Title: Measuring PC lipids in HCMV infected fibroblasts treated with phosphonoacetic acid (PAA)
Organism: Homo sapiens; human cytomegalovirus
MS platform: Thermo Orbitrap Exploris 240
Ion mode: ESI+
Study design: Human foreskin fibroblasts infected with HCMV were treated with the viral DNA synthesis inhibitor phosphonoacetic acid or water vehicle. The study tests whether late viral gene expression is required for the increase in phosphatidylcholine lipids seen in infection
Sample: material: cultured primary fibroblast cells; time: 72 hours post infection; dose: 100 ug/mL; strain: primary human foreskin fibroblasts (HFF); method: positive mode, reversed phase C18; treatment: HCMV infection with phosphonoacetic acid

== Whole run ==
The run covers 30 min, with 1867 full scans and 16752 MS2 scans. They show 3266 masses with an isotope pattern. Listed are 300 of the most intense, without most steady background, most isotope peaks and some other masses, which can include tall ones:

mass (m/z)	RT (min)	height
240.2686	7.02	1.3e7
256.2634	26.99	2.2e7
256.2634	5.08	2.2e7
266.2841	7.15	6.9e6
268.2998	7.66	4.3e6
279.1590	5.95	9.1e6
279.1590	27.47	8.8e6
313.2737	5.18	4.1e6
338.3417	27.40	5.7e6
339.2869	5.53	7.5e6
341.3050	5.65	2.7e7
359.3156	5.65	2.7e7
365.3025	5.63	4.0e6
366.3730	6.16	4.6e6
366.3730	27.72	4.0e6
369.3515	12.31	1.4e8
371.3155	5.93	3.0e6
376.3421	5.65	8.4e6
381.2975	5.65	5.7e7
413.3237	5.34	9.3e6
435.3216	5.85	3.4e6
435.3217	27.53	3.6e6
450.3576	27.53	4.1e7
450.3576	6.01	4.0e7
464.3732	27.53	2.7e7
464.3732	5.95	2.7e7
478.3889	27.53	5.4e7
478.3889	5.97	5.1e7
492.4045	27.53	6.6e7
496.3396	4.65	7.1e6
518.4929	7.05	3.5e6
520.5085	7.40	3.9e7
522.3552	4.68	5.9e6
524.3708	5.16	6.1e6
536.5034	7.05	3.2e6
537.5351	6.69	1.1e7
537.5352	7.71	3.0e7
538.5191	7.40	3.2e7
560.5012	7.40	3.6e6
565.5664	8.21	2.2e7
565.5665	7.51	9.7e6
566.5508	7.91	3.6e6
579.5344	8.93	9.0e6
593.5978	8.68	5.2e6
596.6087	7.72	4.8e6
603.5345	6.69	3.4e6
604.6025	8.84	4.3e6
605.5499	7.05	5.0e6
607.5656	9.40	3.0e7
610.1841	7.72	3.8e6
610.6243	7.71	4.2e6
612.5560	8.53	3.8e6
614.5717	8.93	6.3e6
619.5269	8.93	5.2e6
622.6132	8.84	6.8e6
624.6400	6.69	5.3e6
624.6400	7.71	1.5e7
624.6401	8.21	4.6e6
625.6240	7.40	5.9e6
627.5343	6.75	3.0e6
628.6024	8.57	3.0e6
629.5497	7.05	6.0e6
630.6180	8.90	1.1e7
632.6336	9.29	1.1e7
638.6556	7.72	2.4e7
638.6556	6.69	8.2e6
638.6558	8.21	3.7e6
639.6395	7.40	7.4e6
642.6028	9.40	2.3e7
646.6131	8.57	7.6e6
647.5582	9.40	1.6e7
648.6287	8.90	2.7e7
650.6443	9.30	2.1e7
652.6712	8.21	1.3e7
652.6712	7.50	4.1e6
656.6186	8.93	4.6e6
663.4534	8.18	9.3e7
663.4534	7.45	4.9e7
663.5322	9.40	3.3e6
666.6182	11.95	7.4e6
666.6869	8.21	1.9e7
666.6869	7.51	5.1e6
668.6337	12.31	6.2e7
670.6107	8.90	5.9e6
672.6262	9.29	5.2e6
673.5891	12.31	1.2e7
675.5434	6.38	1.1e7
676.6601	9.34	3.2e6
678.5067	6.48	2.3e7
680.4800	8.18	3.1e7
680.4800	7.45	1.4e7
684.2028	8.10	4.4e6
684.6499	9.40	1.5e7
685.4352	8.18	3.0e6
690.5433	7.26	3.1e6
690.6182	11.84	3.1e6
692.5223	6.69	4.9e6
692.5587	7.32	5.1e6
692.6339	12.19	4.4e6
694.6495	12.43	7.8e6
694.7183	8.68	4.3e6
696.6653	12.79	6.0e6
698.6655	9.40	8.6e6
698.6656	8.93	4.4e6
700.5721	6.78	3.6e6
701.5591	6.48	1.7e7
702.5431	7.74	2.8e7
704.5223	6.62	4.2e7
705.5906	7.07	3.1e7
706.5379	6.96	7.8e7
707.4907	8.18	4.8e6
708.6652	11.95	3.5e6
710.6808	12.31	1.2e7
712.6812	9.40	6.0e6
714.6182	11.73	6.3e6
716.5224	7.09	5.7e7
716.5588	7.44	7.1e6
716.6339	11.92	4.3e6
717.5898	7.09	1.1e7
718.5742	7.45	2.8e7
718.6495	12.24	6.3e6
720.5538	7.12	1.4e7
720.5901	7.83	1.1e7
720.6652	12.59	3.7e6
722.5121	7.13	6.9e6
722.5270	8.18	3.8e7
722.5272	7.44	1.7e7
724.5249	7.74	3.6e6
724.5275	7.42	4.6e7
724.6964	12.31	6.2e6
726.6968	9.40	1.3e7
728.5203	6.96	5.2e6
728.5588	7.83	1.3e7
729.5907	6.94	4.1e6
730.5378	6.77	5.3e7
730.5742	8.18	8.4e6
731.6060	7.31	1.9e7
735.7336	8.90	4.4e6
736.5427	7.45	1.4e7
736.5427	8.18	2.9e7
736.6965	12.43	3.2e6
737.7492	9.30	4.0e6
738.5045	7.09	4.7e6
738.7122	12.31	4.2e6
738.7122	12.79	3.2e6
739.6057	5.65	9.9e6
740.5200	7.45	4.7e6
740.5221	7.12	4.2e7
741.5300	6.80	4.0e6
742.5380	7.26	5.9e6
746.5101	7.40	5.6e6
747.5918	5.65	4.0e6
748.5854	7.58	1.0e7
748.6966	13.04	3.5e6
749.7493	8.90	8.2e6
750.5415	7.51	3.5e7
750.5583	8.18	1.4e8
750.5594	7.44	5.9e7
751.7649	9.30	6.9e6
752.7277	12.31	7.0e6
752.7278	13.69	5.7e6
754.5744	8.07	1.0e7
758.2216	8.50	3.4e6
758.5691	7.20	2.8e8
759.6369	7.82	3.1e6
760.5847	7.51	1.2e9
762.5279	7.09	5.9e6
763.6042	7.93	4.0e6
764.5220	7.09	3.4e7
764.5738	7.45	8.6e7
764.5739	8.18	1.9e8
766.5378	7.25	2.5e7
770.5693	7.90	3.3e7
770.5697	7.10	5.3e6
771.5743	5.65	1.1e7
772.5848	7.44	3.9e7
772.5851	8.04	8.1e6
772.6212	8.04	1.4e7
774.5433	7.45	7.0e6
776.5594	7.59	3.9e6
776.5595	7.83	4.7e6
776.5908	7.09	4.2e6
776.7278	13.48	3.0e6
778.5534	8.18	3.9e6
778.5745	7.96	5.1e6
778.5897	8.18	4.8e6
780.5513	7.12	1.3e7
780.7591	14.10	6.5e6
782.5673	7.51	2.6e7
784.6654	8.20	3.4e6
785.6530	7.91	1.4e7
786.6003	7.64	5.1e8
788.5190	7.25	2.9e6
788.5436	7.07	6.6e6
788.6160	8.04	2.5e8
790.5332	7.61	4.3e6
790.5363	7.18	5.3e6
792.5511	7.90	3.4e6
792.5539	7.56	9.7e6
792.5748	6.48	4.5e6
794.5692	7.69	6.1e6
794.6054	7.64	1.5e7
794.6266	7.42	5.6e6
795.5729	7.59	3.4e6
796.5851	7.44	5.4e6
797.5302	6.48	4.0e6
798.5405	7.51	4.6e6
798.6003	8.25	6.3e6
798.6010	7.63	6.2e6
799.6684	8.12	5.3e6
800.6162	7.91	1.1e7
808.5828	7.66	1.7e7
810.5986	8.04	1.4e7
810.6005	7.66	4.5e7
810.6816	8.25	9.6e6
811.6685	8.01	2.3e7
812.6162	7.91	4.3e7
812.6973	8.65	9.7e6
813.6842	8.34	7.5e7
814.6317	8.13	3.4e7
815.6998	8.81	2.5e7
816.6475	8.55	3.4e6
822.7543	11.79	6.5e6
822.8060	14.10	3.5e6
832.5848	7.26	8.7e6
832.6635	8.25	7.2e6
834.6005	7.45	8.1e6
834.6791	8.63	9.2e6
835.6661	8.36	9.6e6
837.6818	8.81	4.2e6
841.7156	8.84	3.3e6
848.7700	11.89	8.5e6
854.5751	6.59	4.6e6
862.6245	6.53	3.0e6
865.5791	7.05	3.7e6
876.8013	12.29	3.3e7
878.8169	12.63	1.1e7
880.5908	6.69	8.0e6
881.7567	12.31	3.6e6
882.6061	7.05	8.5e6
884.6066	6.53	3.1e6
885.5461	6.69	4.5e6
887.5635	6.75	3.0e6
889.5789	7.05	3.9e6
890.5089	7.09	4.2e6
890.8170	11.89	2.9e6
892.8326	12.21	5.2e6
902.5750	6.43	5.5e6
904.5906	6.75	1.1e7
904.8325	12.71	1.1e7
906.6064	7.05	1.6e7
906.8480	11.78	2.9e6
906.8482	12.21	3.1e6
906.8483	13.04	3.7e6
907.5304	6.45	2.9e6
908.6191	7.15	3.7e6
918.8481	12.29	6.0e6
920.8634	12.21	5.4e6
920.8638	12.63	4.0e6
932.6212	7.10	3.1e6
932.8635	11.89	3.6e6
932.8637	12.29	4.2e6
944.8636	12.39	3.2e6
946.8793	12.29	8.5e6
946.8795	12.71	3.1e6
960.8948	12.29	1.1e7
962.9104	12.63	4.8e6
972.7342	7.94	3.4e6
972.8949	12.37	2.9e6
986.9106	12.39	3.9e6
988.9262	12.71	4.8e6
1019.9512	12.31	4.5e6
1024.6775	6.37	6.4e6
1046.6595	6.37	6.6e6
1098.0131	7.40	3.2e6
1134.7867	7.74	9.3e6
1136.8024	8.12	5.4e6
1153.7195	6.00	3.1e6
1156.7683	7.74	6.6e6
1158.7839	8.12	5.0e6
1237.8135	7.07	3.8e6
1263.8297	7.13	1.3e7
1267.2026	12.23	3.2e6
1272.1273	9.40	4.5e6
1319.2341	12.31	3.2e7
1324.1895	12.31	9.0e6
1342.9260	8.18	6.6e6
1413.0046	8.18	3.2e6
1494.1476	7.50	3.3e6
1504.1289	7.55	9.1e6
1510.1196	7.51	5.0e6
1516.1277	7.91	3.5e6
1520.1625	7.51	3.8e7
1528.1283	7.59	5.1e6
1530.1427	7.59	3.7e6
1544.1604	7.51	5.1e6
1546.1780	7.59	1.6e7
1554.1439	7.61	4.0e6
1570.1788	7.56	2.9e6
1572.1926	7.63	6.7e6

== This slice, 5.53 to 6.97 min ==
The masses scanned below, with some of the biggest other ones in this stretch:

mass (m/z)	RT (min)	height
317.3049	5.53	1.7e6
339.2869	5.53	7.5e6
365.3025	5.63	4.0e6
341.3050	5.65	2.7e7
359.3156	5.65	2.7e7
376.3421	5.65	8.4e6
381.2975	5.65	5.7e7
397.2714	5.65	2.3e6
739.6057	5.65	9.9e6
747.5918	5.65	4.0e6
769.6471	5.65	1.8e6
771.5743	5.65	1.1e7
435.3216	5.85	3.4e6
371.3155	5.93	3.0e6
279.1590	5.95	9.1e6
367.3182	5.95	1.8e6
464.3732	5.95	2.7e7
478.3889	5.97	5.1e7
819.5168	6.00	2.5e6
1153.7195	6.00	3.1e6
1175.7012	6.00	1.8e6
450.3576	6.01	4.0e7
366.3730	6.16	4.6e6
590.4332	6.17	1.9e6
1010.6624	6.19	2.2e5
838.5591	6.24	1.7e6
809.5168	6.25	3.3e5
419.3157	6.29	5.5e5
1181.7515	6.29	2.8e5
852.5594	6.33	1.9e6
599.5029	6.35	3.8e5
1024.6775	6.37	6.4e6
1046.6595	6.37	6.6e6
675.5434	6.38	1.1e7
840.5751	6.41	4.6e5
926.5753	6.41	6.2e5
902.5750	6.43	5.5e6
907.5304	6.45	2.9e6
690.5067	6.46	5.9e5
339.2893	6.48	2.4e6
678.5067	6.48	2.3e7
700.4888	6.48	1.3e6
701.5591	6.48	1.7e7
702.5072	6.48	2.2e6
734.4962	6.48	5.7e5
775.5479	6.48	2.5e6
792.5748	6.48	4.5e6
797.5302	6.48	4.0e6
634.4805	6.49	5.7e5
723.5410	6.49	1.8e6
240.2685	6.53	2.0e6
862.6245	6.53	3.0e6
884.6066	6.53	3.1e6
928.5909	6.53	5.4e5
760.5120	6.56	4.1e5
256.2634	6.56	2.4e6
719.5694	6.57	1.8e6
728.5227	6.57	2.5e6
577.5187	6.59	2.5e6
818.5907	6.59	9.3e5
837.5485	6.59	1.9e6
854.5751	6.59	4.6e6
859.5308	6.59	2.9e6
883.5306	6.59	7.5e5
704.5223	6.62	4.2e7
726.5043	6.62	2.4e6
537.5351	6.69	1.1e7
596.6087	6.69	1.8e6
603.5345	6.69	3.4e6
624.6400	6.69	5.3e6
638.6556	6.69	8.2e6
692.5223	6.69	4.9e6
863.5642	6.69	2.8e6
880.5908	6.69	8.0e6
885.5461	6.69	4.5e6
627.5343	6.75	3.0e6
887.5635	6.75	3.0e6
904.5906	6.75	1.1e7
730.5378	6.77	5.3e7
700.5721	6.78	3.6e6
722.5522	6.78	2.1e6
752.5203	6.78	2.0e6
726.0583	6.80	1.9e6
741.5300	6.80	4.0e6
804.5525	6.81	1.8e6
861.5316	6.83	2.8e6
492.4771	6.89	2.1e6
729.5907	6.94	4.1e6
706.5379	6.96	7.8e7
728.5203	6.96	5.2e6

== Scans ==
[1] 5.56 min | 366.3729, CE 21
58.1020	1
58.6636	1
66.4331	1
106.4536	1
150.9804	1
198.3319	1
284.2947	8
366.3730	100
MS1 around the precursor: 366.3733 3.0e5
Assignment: Composition C24H48NO+; not identified further. This scan alone may not settle the call. Estimated probability 0.93.
Annotated peaks: 366.3730 = precursor | 284.2947 = C18H38NO+ loss of C6H10

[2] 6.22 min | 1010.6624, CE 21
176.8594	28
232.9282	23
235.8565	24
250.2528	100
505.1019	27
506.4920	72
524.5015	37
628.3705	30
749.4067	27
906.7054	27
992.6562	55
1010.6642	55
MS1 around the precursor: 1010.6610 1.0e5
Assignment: Tentative composition C51H96NO18+.

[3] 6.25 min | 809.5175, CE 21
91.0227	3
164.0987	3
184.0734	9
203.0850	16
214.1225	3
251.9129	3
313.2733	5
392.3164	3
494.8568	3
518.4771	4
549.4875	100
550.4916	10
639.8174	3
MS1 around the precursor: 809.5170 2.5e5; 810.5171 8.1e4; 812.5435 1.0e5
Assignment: Ion C41H78O13P+, likely [M+H]+ of C41H77O13P; structure open. Estimated probability 0.97. Class: Glycerophospholipids.
Annotated peaks: 549.4875 = C35H65O4+ | 313.2733 = C19H37O3+ | 203.0850 = C16H11+

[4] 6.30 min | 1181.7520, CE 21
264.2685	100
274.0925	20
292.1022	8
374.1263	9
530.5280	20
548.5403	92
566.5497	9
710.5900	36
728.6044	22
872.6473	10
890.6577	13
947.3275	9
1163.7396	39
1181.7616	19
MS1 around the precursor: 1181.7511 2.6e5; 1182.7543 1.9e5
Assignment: Ion C59H109N2O21+, likely [M+H]+ of C59H108N2O21; structure open. Estimated probability 0.95.
Annotated peaks: 1181.7616 = precursor | 1163.7396 = C59H107N2O20+ loss of H2O | 890.6577 = C48H92NO13+ | 872.6473 = C48H90NO12+ | 728.6044 = C42H82NO8+ | 292.1022 = C11H18NO8+ | 274.0925 = C11H16NO7+ | 264.2685 = C18H34N+
Candidates for C59H108N2O21 [M+H]+, with the chance of each: GM3 d18:1/18:0, CCCCCCCCCCCCCC=CC(O)C(COC1OC(CO)C(OC2OC(CO)C(O)C(OC3(C(=O)O)CC(O)C(NC(C)=O)C(C(O)C(O)CO)O3)C2O)C(O)C1O)NC(=O)CCCCCCCCCCCCCCCCC: 0.49 | CCCCCCCCCCCCCC=CC(O)C(COC1OC(CO)C(OC2OC(COC3(C(=O)O)CC(O)C(NC(C)=O)C(C(O)C(O)CO)O3)C(O)C(O)C2O)C(O)C1O)NC(=O)CCCCCCCCCCCCCCCCC: 0.08 | CCCCCCCCCCCCCC=CC(O)C(COC1OC(CO)C(OC2OC(CO)C(O)C(OC3C(C(=O)O)OC(C(O)C(O)CO)C(NC(C)=O)C3O)C2O)C(O)C1O)NC(=O)CCCCCCCCCCCCCCCCC: 0.04 | none of these: 0.39

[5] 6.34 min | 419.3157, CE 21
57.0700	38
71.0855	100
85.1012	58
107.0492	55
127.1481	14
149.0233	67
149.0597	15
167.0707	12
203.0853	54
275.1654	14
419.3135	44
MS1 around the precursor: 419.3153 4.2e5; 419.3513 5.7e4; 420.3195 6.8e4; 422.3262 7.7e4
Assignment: Ion C26H43O4+, likely [M+H]+ of C26H42O4; structure open. Estimated probability 0.94.
Annotated peaks: 419.3135 = precursor | 167.0707 = C9H11O3+ | 149.0597 = C9H9O2+ | 149.0233 = C8H5O3+ | 127.1481 = C9H19+ | 107.0492 = C7H7O+ | 85.1012 = C6H13+ | 71.0855 = C5H11+ | 57.0700 = C4H9+

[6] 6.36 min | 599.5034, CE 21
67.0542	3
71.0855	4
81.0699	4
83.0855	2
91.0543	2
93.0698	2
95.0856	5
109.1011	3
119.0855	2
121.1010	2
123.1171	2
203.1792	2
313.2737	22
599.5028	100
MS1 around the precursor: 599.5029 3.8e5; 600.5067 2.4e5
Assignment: Tentative composition C39H67O4+. Estimated probability 0.60.
Annotated peaks: 599.5028 = precursor | 313.2737 = C19H37O3+ | 203.1792 = C15H23+ | 123.1171 = C9H15+ | 121.1010 = C9H13+ | 119.0855 = C9H11+ | 109.1011 = C8H13+ | 95.0856 = C7H11+ | 93.0698 = C7H9+ | 91.0543 = C7H7+ | 83.0855 = C6H11+ | 81.0699 = C6H9+ | 71.0855 = C5H11+ | 67.0542 = C5H7+

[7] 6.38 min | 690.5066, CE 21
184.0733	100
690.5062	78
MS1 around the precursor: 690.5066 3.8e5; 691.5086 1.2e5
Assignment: Lipid: PC 29:1 (C37H72NO8P, [M+H]+).
Annotated peaks: 690.5062 = precursor | 184.0733 = C5H15NO4P+

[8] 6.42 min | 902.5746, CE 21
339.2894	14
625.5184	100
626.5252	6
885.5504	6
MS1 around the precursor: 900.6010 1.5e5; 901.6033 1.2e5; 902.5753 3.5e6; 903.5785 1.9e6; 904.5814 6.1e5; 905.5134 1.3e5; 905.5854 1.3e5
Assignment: Level 3: PI 38:5 | C47H81O13P | [M+NH4]+.
Annotated peaks: 885.5504 = C47H82O13P+ loss of NH3 | 626.5252 = C37H73NO4P+ | 339.2894 = C21H39O3+

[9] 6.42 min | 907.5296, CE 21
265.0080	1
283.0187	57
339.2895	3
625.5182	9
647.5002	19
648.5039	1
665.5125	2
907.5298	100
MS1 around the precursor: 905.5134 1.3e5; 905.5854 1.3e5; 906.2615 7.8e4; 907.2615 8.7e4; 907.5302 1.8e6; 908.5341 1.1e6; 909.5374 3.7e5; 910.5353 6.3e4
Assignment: Comes out with scan 8, and the two masses fit one molecule, C47H81O13P, as [M+NH4]+ there and [M+Na]+ here. So this ion is probably C47H81NaO13P+.
Annotated peaks: 907.5298 = precursor | 339.2895 = C21H39O3+ | 283.0187 = C6H13NaO9P+

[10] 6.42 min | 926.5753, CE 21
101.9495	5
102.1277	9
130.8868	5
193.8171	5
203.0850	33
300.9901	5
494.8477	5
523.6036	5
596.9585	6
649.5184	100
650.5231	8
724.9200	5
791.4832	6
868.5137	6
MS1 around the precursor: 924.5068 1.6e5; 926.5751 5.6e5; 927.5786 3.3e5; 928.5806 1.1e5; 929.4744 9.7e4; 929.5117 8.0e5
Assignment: phosphatidylinositol; PI 40:7; C49H81O13P; [M+NH4]+.
Annotated peaks: 791.4832 = C44H72O10P+ | 203.0850 = C16H11+ | 102.1277 = C6H16N+

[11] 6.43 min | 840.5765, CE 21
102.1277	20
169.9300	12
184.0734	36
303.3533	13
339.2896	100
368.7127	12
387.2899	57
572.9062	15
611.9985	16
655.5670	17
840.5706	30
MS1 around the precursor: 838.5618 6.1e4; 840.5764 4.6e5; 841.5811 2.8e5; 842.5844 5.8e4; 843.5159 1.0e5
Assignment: [M+H]+ of PS 40:4, C46H82NO10P. Estimated probability 0.90.
Annotated peaks: 840.5706 = precursor | 655.5670 = C43H75O4+ | 387.2899 = C25H39O3+ | 339.2896 = C21H39O3+ | 184.0734 = C5H15NO4P+ | 102.1277 = C6H16N+

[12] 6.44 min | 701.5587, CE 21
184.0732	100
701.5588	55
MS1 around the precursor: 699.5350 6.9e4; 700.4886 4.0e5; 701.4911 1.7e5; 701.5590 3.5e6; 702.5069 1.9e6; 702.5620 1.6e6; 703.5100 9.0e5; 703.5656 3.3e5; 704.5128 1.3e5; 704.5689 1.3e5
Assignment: Lipid: SM 34:2;O2 (C39H77N2O6P, [M+H]+).
Annotated peaks: 701.5588 = precursor | 184.0732 = C5H15NO4P+

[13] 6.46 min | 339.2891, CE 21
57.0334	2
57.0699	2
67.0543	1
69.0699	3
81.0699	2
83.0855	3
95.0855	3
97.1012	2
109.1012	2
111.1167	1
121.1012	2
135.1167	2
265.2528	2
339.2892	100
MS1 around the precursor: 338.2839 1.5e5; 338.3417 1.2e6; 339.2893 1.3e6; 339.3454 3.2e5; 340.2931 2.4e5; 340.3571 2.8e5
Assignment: Composition C21H39O3+; not identified further. Estimated probability 1.00. Class: Glycerolipids. Possibly formed in the source.
Annotated peaks: 339.2892 = precursor | 265.2528 = C18H33O+ loss of C3H6O2 | 135.1167 = C10H15+ | 121.1012 = C9H13+ | 111.1167 = C8H15+ | 109.1012 = C8H13+ | 97.1012 = C7H13+ | 95.0855 = C7H11+ | 83.0855 = C6H11+ | 81.0699 = C6H9+ | 69.0699 = C5H9+ | 67.0543 = C5H7+ | 57.0699 = C4H9+ | 57.0334 = C3H5O+

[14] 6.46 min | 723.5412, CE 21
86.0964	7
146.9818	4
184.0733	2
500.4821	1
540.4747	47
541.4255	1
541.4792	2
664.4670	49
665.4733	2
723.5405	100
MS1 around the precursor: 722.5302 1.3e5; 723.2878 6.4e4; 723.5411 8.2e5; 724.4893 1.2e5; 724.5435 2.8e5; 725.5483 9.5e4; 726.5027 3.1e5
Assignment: Appears at about the same time as scan 12, and the two masses fit one molecule, C39H77N2O6P, as [M+H]+ there and [M+Na]+ here. Tentatively the lipid SM 34:2;O2 (C39H77N2O6P, [M+Na]+). Estimated probability 0.55.
Annotated peaks: 723.5405 = precursor | 664.4670 = C36H68NNaO6P+ loss of C3H9N | 540.4747 = C34H63NNaO2+ | 146.9818 = C2H5NaO4P+ | 86.0964 = C5H12N+

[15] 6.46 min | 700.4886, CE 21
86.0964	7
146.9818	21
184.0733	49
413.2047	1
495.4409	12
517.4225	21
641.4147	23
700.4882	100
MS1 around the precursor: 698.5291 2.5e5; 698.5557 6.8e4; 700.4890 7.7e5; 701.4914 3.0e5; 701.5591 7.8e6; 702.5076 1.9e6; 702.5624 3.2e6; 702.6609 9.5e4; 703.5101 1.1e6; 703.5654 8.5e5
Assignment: Composition C36H72NNaO8P+; not identified further. Estimated probability 0.99. Class: Glycerophospholipids.
Annotated peaks: 700.4882 = precursor | 641.4147 = C33H63NaO8P+ loss of C3H9N | 517.4225 = C31H58NaO4+ | 495.4409 = C31H59O4+ | 146.9818 = C2H5NaO4P+ | 86.0964 = C5H12N+

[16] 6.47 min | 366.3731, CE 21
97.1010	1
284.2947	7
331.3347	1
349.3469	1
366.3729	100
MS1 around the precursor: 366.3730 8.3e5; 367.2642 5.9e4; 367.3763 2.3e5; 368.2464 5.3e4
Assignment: Composition C24H48NO+; not identified further. Estimated probability 0.98.
Annotated peaks: 366.3729 = precursor | 349.3469 = C24H45O+ loss of NH3 | 284.2947 = C18H38NO+ loss of C6H10 | 97.1010 = C7H13+

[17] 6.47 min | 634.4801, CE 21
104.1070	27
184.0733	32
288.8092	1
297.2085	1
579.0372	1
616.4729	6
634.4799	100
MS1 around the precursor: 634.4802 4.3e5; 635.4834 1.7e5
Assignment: Ion C34H69NO7P+, likely [M+H]+ of C34H68NO7P; structure open. Estimated probability 1.00. Class: Glycerophospholipids.
Annotated peaks: 634.4799 = precursor | 184.0733 = C5H15NO4P+ | 104.1070 = C5H14NO+

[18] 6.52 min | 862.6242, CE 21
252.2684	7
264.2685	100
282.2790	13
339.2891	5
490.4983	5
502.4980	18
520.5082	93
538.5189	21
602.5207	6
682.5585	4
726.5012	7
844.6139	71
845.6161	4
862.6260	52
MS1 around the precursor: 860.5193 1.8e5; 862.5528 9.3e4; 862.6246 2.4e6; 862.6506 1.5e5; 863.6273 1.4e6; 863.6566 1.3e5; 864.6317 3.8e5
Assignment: Ion C46H88NO13+, likely [M+H]+ of C46H87NO13; structure open. Estimated probability 0.98. Class: Sphingolipids.
Annotated peaks: 862.6260 = precursor | 844.6139 = C46H86NO12+ loss of H2O | 726.5012 = C36H72NO13+ | 538.5189 = C34H68NO3+ | 520.5082 = C34H66NO2+ | 502.4980 = C34H64NO+ | 490.4983 = C33H64NO+ | 339.2891 = C21H39O3+ | 282.2790 = C18H36NO+ | 264.2685 = C18H34N+ | 252.2684 = C17H34N+

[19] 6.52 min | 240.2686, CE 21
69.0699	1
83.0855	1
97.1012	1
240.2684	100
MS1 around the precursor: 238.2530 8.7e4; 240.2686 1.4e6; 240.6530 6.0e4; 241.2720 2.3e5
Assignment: Composition C16H34N+; not identified further. Estimated probability 1.00.
Annotated peaks: 240.2684 = precursor | 97.1012 = C7H13+ | 83.0855 = C6H11+ | 69.0699 = C5H9+

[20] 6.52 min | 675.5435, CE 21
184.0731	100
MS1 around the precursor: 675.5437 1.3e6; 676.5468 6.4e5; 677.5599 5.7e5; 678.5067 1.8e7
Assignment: [M+H]+ of SM 32:1;O2, C37H75N2O6P. Estimated probability 0.93.
Annotated peaks: 184.0731 = C5H15NO4P+

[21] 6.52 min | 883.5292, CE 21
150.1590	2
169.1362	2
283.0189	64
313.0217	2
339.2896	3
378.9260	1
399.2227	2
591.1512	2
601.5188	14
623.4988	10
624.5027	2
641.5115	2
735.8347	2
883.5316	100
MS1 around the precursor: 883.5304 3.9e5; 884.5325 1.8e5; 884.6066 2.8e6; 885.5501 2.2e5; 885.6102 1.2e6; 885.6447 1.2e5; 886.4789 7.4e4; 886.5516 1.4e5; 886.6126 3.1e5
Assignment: Ion C45H81NaO13P+, likely [M+Na]+ of C45H81O13P; structure open. Estimated probability 0.96. Class: Glycerophospholipids.
Annotated peaks: 883.5316 = precursor | 601.5188 = C39H69O4+ | 339.2896 = C21H39O3+ | 283.0189 = C6H13NaO9P+

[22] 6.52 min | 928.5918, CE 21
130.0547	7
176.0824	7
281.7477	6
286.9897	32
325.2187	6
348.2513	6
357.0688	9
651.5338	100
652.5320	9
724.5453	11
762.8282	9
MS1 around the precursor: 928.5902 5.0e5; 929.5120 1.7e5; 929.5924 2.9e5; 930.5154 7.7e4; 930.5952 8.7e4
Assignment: PI 40:6, C49H83O13P, [M+NH4]+; phosphatidylinositol by its class-specific fragments.

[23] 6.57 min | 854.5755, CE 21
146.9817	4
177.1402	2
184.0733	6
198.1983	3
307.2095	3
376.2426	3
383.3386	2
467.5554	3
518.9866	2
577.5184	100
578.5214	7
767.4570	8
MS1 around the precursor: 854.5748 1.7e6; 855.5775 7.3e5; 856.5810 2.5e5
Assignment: Ion C43H85NO13P+, likely [M+NH4]+ of C43H81O13P; structure open. Estimated probability 0.92.
Annotated peaks: 577.5184 = C37H69O4+ | 184.0733 = C5H15NO4P+

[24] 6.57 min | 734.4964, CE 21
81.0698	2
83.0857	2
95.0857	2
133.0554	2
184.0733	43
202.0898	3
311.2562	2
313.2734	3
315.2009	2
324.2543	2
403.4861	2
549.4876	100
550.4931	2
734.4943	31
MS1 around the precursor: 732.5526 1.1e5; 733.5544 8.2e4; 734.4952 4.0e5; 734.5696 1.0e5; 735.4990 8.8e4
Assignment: PS 32:1, C38H72NO10P, [M+H]+; phosphatidylserine by its class-specific fragments.
Annotated peaks: 734.4943 = precursor | 549.4876 = C35H65O4+

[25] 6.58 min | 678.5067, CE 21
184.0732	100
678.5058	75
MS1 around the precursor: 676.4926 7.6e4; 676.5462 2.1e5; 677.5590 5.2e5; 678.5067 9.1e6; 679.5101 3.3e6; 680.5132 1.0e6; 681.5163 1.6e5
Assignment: Likely the lipid PC 28:0 (C36H72NO8P, [M+H]+). Estimated probability 0.72.
Annotated peaks: 678.5058 = precursor | 184.0732 = C5H15NO4P+

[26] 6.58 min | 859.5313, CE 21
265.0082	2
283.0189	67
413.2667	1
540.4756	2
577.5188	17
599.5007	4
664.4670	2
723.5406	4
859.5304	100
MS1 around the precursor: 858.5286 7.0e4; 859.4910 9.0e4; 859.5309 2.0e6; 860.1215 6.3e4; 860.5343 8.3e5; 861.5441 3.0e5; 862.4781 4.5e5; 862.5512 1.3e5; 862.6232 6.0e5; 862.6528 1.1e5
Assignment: Appears at about the same time as scan 23, and the two masses fit one molecule, C43H81O13P, as [M+NH4]+ there and [M+Na]+ here. The ion is then C43H81NaO13P+.
Annotated peaks: 859.5304 = precursor | 723.5406 = C42H75O9+ | 599.5007 = C37H68NaO4+ | 577.5188 = C37H69O4+ | 283.0189 = C6H13NaO9P+

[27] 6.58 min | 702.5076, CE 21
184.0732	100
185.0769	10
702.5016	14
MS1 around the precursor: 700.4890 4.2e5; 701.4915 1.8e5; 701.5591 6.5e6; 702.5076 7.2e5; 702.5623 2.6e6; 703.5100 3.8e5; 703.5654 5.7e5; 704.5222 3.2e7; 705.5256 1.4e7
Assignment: Ion C38H73NO8P+, likely [M+H]+ of C38H72NO8P; structure open. Estimated probability 1.00. Class: Glycerophospholipids.
Annotated peaks: 702.5016 = precursor | 184.0732 = C5H15NO4P+

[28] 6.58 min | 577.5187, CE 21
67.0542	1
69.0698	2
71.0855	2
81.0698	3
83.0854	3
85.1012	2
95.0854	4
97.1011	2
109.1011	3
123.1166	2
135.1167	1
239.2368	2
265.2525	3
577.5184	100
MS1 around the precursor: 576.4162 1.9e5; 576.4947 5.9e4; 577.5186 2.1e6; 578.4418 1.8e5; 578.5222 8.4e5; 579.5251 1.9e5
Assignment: Appears at about the same time as scan 23, whose fragments include this mass, so it may be a piece formed before the scan. Without that clue: Composition C37H69O4+; not identified further. Estimated probability 1.00.
Annotated peaks: 577.5184 = precursor | 265.2525 = C18H33O+ | 239.2368 = C16H31O+ | 135.1167 = C10H15+ | 123.1166 = C9H15+ | 109.1011 = C8H13+ | 97.1011 = C7H13+ | 95.0854 = C7H11+ | 85.1012 = C6H13+ | 83.0854 = C6H11+ | 81.0698 = C6H9+ | 71.0855 = C5H11+ | 69.0698 = C5H9+ | 67.0542 = C5H7+

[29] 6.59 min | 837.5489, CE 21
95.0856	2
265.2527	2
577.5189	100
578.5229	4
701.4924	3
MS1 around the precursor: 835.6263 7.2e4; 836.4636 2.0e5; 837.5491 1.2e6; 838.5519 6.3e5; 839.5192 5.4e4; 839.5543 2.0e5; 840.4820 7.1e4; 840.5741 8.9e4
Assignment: Appears at about the same time as scan 23, and the two masses fit one molecule, C43H81O13P, as [M+NH4]+ there and [M+H]+ here. That would make the ion C43H82O13P+.
Annotated peaks: 577.5189 = C37H69O4+

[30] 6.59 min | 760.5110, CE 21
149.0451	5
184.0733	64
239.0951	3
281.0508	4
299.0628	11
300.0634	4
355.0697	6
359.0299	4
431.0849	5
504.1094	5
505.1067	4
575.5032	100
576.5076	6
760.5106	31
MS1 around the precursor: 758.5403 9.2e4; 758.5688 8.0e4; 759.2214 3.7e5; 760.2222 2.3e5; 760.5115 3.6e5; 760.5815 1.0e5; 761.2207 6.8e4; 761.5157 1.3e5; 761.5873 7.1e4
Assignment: Fragments are those of a phosphatidylserine. Mass fits PS 34:2, C40H74NO10P, as [M+H]+.
Annotated peaks: 760.5106 = precursor | 575.5032 = C37H67O4+ | 149.0451 = C5H9O5+

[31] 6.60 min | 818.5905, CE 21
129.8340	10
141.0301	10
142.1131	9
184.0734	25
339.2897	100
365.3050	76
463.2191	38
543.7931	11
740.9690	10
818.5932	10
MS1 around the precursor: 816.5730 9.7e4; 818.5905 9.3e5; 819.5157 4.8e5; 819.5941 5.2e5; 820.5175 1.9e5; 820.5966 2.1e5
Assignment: Composition C44H85NO10P+; not identified further. Estimated probability 0.99.
Annotated peaks: 818.5932 = precursor | 365.3050 = C23H41O3+ | 339.2897 = C21H39O3+ | 184.0734 = C5H15NO4P+

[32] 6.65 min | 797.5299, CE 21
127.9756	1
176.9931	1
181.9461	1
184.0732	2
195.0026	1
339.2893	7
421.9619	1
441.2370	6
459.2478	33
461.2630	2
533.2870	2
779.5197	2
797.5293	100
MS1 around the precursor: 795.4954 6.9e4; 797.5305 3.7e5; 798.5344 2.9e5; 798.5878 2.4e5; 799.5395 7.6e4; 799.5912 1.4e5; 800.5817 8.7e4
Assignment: Ion C42H79NaO10P+, likely [M+Na]+ of C42H79O10P; structure open. Estimated probability 0.76. Class: Glycerophospholipids.
Annotated peaks: 797.5293 = precursor | 779.5197 = C42H77NaO9P+ loss of H2O | 533.2870 = C26H46O9P+ | 461.2630 = C21H43NaO7P+ | 459.2478 = C21H41NaO7P+ | 441.2370 = C21H39NaO6P+ | 339.2893 = C21H39O3+ | 195.0026 = C3H9NaO6P+

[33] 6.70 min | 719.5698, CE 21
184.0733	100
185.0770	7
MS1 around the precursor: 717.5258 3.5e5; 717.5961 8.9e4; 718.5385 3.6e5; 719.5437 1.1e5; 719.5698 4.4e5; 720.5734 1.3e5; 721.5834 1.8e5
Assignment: Ion C39H80N2O7P+, likely [M+H]+ of C39H79N2O7P; structure open. Estimated probability 0.81.
Annotated peaks: 184.0733 = C5H15NO4P+

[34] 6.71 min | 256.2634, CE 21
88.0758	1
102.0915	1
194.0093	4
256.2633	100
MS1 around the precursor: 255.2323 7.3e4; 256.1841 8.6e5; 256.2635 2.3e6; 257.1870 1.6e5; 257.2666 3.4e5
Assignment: Composition C16H34NO+; not identified further. Possibly formed in the source.

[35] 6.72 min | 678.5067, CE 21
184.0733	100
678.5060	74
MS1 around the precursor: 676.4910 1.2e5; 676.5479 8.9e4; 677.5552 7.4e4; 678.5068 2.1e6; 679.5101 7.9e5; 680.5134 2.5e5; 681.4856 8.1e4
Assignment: Likely the lipid PC 28:0 (C36H72NO8P, [M+H]+). Estimated probability 0.72.
Annotated peaks: 678.5060 = precursor | 184.0733 = C5H15NO4P+

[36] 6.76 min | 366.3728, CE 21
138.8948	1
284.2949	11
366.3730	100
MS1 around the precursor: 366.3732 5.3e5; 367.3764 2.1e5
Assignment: Composition C24H48NO+; not identified further. This scan alone may not settle the call. Estimated probability 0.96.
Annotated peaks: 366.3730 = precursor | 284.2949 = C18H38NO+ loss of C6H10

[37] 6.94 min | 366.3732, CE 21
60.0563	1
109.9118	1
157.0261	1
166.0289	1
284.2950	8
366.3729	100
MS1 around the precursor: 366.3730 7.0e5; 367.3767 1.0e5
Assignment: Tentative composition C24H48NO+. Estimated probability 0.88.
Annotated peaks: 366.3729 = precursor | 284.2950 = C18H38NO+ loss of C6H10
Candidates for C24H47NO [M+H]+, with the chance of each: N-cyclohexyloctadecanamide, CCCCCCCCCCCCCCCCCC(=O)NC1CCCCC1: 0.14 | none of these: 0.86

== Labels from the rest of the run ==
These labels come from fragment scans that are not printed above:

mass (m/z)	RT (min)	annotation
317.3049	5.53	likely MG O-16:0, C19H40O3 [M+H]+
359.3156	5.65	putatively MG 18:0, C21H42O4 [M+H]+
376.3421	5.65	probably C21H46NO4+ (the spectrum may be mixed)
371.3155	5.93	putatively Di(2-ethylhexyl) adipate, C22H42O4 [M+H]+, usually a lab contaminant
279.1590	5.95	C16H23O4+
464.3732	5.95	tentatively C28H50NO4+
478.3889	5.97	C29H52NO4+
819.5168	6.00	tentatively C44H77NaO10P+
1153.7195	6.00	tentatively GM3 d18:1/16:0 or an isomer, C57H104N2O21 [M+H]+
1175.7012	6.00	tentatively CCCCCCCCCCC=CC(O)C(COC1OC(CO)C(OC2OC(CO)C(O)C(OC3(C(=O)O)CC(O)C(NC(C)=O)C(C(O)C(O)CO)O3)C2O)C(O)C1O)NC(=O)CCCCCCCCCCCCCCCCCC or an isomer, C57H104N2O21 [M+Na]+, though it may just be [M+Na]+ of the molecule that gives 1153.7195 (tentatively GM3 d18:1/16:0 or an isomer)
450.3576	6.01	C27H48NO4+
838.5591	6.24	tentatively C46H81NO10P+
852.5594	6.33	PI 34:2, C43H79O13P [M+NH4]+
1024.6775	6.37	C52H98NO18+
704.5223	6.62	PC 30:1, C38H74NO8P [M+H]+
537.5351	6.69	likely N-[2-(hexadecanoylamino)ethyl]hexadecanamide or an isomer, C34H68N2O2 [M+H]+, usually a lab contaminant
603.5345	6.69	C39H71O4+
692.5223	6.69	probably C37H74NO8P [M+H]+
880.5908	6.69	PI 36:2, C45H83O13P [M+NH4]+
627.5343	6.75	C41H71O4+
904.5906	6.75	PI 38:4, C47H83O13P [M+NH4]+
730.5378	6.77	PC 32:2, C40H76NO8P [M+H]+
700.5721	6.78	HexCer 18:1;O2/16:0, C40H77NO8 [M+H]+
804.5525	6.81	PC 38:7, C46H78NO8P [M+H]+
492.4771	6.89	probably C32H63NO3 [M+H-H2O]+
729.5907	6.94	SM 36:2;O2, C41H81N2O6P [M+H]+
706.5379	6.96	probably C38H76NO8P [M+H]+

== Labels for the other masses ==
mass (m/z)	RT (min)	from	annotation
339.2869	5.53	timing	probably [M+Na]+ of the molecule that gives 317.3049 (likely MG O-16:0)
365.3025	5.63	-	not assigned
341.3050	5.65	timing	probably [M+H-H2O]+ of the molecule that gives 359.3156 (putatively MG 18:0)
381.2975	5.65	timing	probably [M+Na]+ of the molecule that gives 359.3156 (putatively MG 18:0)
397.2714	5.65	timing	probably [M+K]+ of the molecule that gives 359.3156 (putatively MG 18:0)
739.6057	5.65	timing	probably [2M+Na]+ of the molecule that gives 359.3156 (putatively MG 18:0)
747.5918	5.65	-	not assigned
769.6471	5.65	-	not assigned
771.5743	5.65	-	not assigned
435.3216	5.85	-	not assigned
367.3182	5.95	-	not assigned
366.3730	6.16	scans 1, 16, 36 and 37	probably C24H48NO+
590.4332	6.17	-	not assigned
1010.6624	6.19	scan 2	tentatively C51H96NO18+
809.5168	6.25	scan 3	probably C41H77O13P [M+H]+
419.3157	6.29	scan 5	probably C26H42O4 [M+H]+
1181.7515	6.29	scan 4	probably C59H108N2O21 [M+H]+
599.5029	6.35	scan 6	tentatively C39H67O4+
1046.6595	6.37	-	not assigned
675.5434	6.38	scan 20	SM 32:1;O2, C37H75N2O6P [M+H]+
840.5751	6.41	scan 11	PS 40:4, C46H82NO10P [M+H]+
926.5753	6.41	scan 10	PI 40:7, C49H81O13P [M+NH4]+
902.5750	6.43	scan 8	PI 38:5, C47H81O13P [M+NH4]+
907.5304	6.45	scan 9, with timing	probably [M+Na]+ of the molecule that gives 902.5750 (PI 38:5)
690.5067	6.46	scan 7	PC 29:1, C37H72NO8P [M+H]+
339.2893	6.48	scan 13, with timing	C21H39O3+, probably an in-source fragment of the molecule that gives 797.5302 (C42H79O10P)
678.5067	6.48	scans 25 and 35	likely PC 28:0, C36H72NO8P [M+H]+
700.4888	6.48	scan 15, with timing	probably [M+Na]+ of the molecule that gives 678.5067 (likely PC 28:0)
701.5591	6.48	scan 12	SM 34:2;O2, C39H77N2O6P [M+H]+
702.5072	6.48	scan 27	probably C38H72NO8P [M+H]+
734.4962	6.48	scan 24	PS 32:1, C38H72NO10P [M+H]+
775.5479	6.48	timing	probably [M+H]+ of the molecule that gives 797.5302 (C42H79O10P)
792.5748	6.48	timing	probably [M+NH4]+ of the molecule that gives 797.5302 (C42H79O10P)
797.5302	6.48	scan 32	probably C42H79O10P [M+Na]+
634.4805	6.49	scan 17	probably C34H68NO7P [M+H]+
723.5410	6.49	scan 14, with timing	probably [M+Na]+ of the molecule that gives 701.5591 (SM 34:2;O2)
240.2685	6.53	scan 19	C16H34N+
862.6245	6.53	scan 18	probably C46H87NO13 [M+H]+
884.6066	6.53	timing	probably [M+Na]+ of the molecule that gives 862.6245 (C46H87NO13)
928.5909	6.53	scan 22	PI 40:6, C49H83O13P [M+NH4]+
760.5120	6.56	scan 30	PS 34:2, C40H74NO10P [M+H]+
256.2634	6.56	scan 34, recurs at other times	probably C16H34NO+ (perhaps background, or a peak's tail)
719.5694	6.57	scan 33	probably C39H79N2O7P [M+H]+
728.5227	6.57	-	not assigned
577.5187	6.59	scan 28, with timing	C37H69O4+, probably an in-source fragment of the molecule that gives 854.5751 (C43H81O13P)
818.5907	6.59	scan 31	C44H85NO10P+
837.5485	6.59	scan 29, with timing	probably [M+H]+ of the molecule that gives 854.5751 (C43H81O13P)
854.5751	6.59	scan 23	probably C43H81O13P [M+NH4]+
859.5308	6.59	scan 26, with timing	probably [M+Na]+ of the molecule that gives 854.5751 (C43H81O13P)
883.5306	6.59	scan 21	probably C45H81O13P [M+Na]+
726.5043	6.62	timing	probably [M+Na]+ of the molecule that gives 704.5223 (PC 30:1)
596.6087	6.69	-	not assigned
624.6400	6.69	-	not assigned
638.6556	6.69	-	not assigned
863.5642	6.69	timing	probably [M+H]+ of the molecule that gives 880.5908 (PI 36:2)
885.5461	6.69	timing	probably [M+Na]+ of the molecule that gives 880.5908 (PI 36:2)
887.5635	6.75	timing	probably [M+H]+ of the molecule that gives 904.5906 (PI 38:4)
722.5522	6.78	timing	probably [M+Na]+ of the molecule that gives 700.5721 (HexCer 18:1;O2/16:0)
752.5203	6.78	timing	probably [M+Na]+ of the molecule that gives 730.5378 (PC 32:2)
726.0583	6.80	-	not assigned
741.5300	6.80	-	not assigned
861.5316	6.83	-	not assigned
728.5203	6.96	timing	probably [M+Na]+ of the molecule that gives 706.5379 (C38H76NO8P)

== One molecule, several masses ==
- At 5.53 min, 2 masses probably come from one molecule, likely MG O-16:0 (C19H40O3): 317.3049 [M+H]+ and 339.2869 [M+Na]+.
- At 5.65 min, 5 masses probably come from one molecule, putatively MG 18:0 (C21H42O4): 359.3156 [M+H]+, 381.2975 [M+Na]+, 397.2714 [M+K]+, 341.3050 [M+H-H2O]+ and 739.6057 [2M+Na]+.
- At 6.43 min, 2 masses probably come from one molecule, PI 38:5 (C47H81O13P): 902.5750 [M+NH4]+ and 907.5304 [M+Na]+.
- At 6.48 min, 2 masses probably come from one molecule, likely PC 28:0 (C36H72NO8P): 678.5067 [M+H]+ and 700.4888 [M+Na]+.
- At 6.48 min, 2 masses probably come from one molecule, SM 34:2;O2 (C39H77N2O6P): 701.5591 [M+H]+ and 723.5410 [M+Na]+.
- At 6.48 min, 4 masses probably come from one molecule, C42H79O10P: 797.5302 [M+Na]+, 775.5479 [M+H]+, 792.5748 [M+NH4]+ and 339.2893 fragment.
- At 6.53 min, 2 masses probably come from one molecule, C46H87NO13: 862.6245 [M+H]+ and 884.6066 [M+Na]+.
- At 6.59 min, 4 masses probably come from one molecule, C43H81O13P: 854.5751 [M+NH4]+, 837.5485 [M+H]+, 859.5308 [M+Na]+ and 577.5187 fragment.
- At 6.62 min, 2 masses probably come from one molecule, PC 30:1 (C38H74NO8P): 704.5223 [M+H]+ and 726.5043 [M+Na]+.
- At 6.69 min, 3 masses probably come from one molecule, PI 36:2 (C45H83O13P): 880.5908 [M+NH4]+, 863.5642 [M+H]+ and 885.5461 [M+Na]+.
- At 6.75 min, 2 masses probably come from one molecule, PI 38:4 (C47H83O13P): 904.5906 [M+NH4]+ and 887.5635 [M+H]+.
- At 6.77 min, 2 masses probably come from one molecule, PC 32:2 (C40H76NO8P): 730.5378 [M+H]+ and 752.5203 [M+Na]+.
- At 6.78 min, 2 masses probably come from one molecule, HexCer 18:1;O2/16:0 (C40H77NO8): 700.5721 [M+H]+ and 722.5522 [M+Na]+.
- At 6.96 min, 2 masses probably come from one molecule, C38H76NO8P: 706.5379 [M+H]+ and 728.5203 [M+Na]+.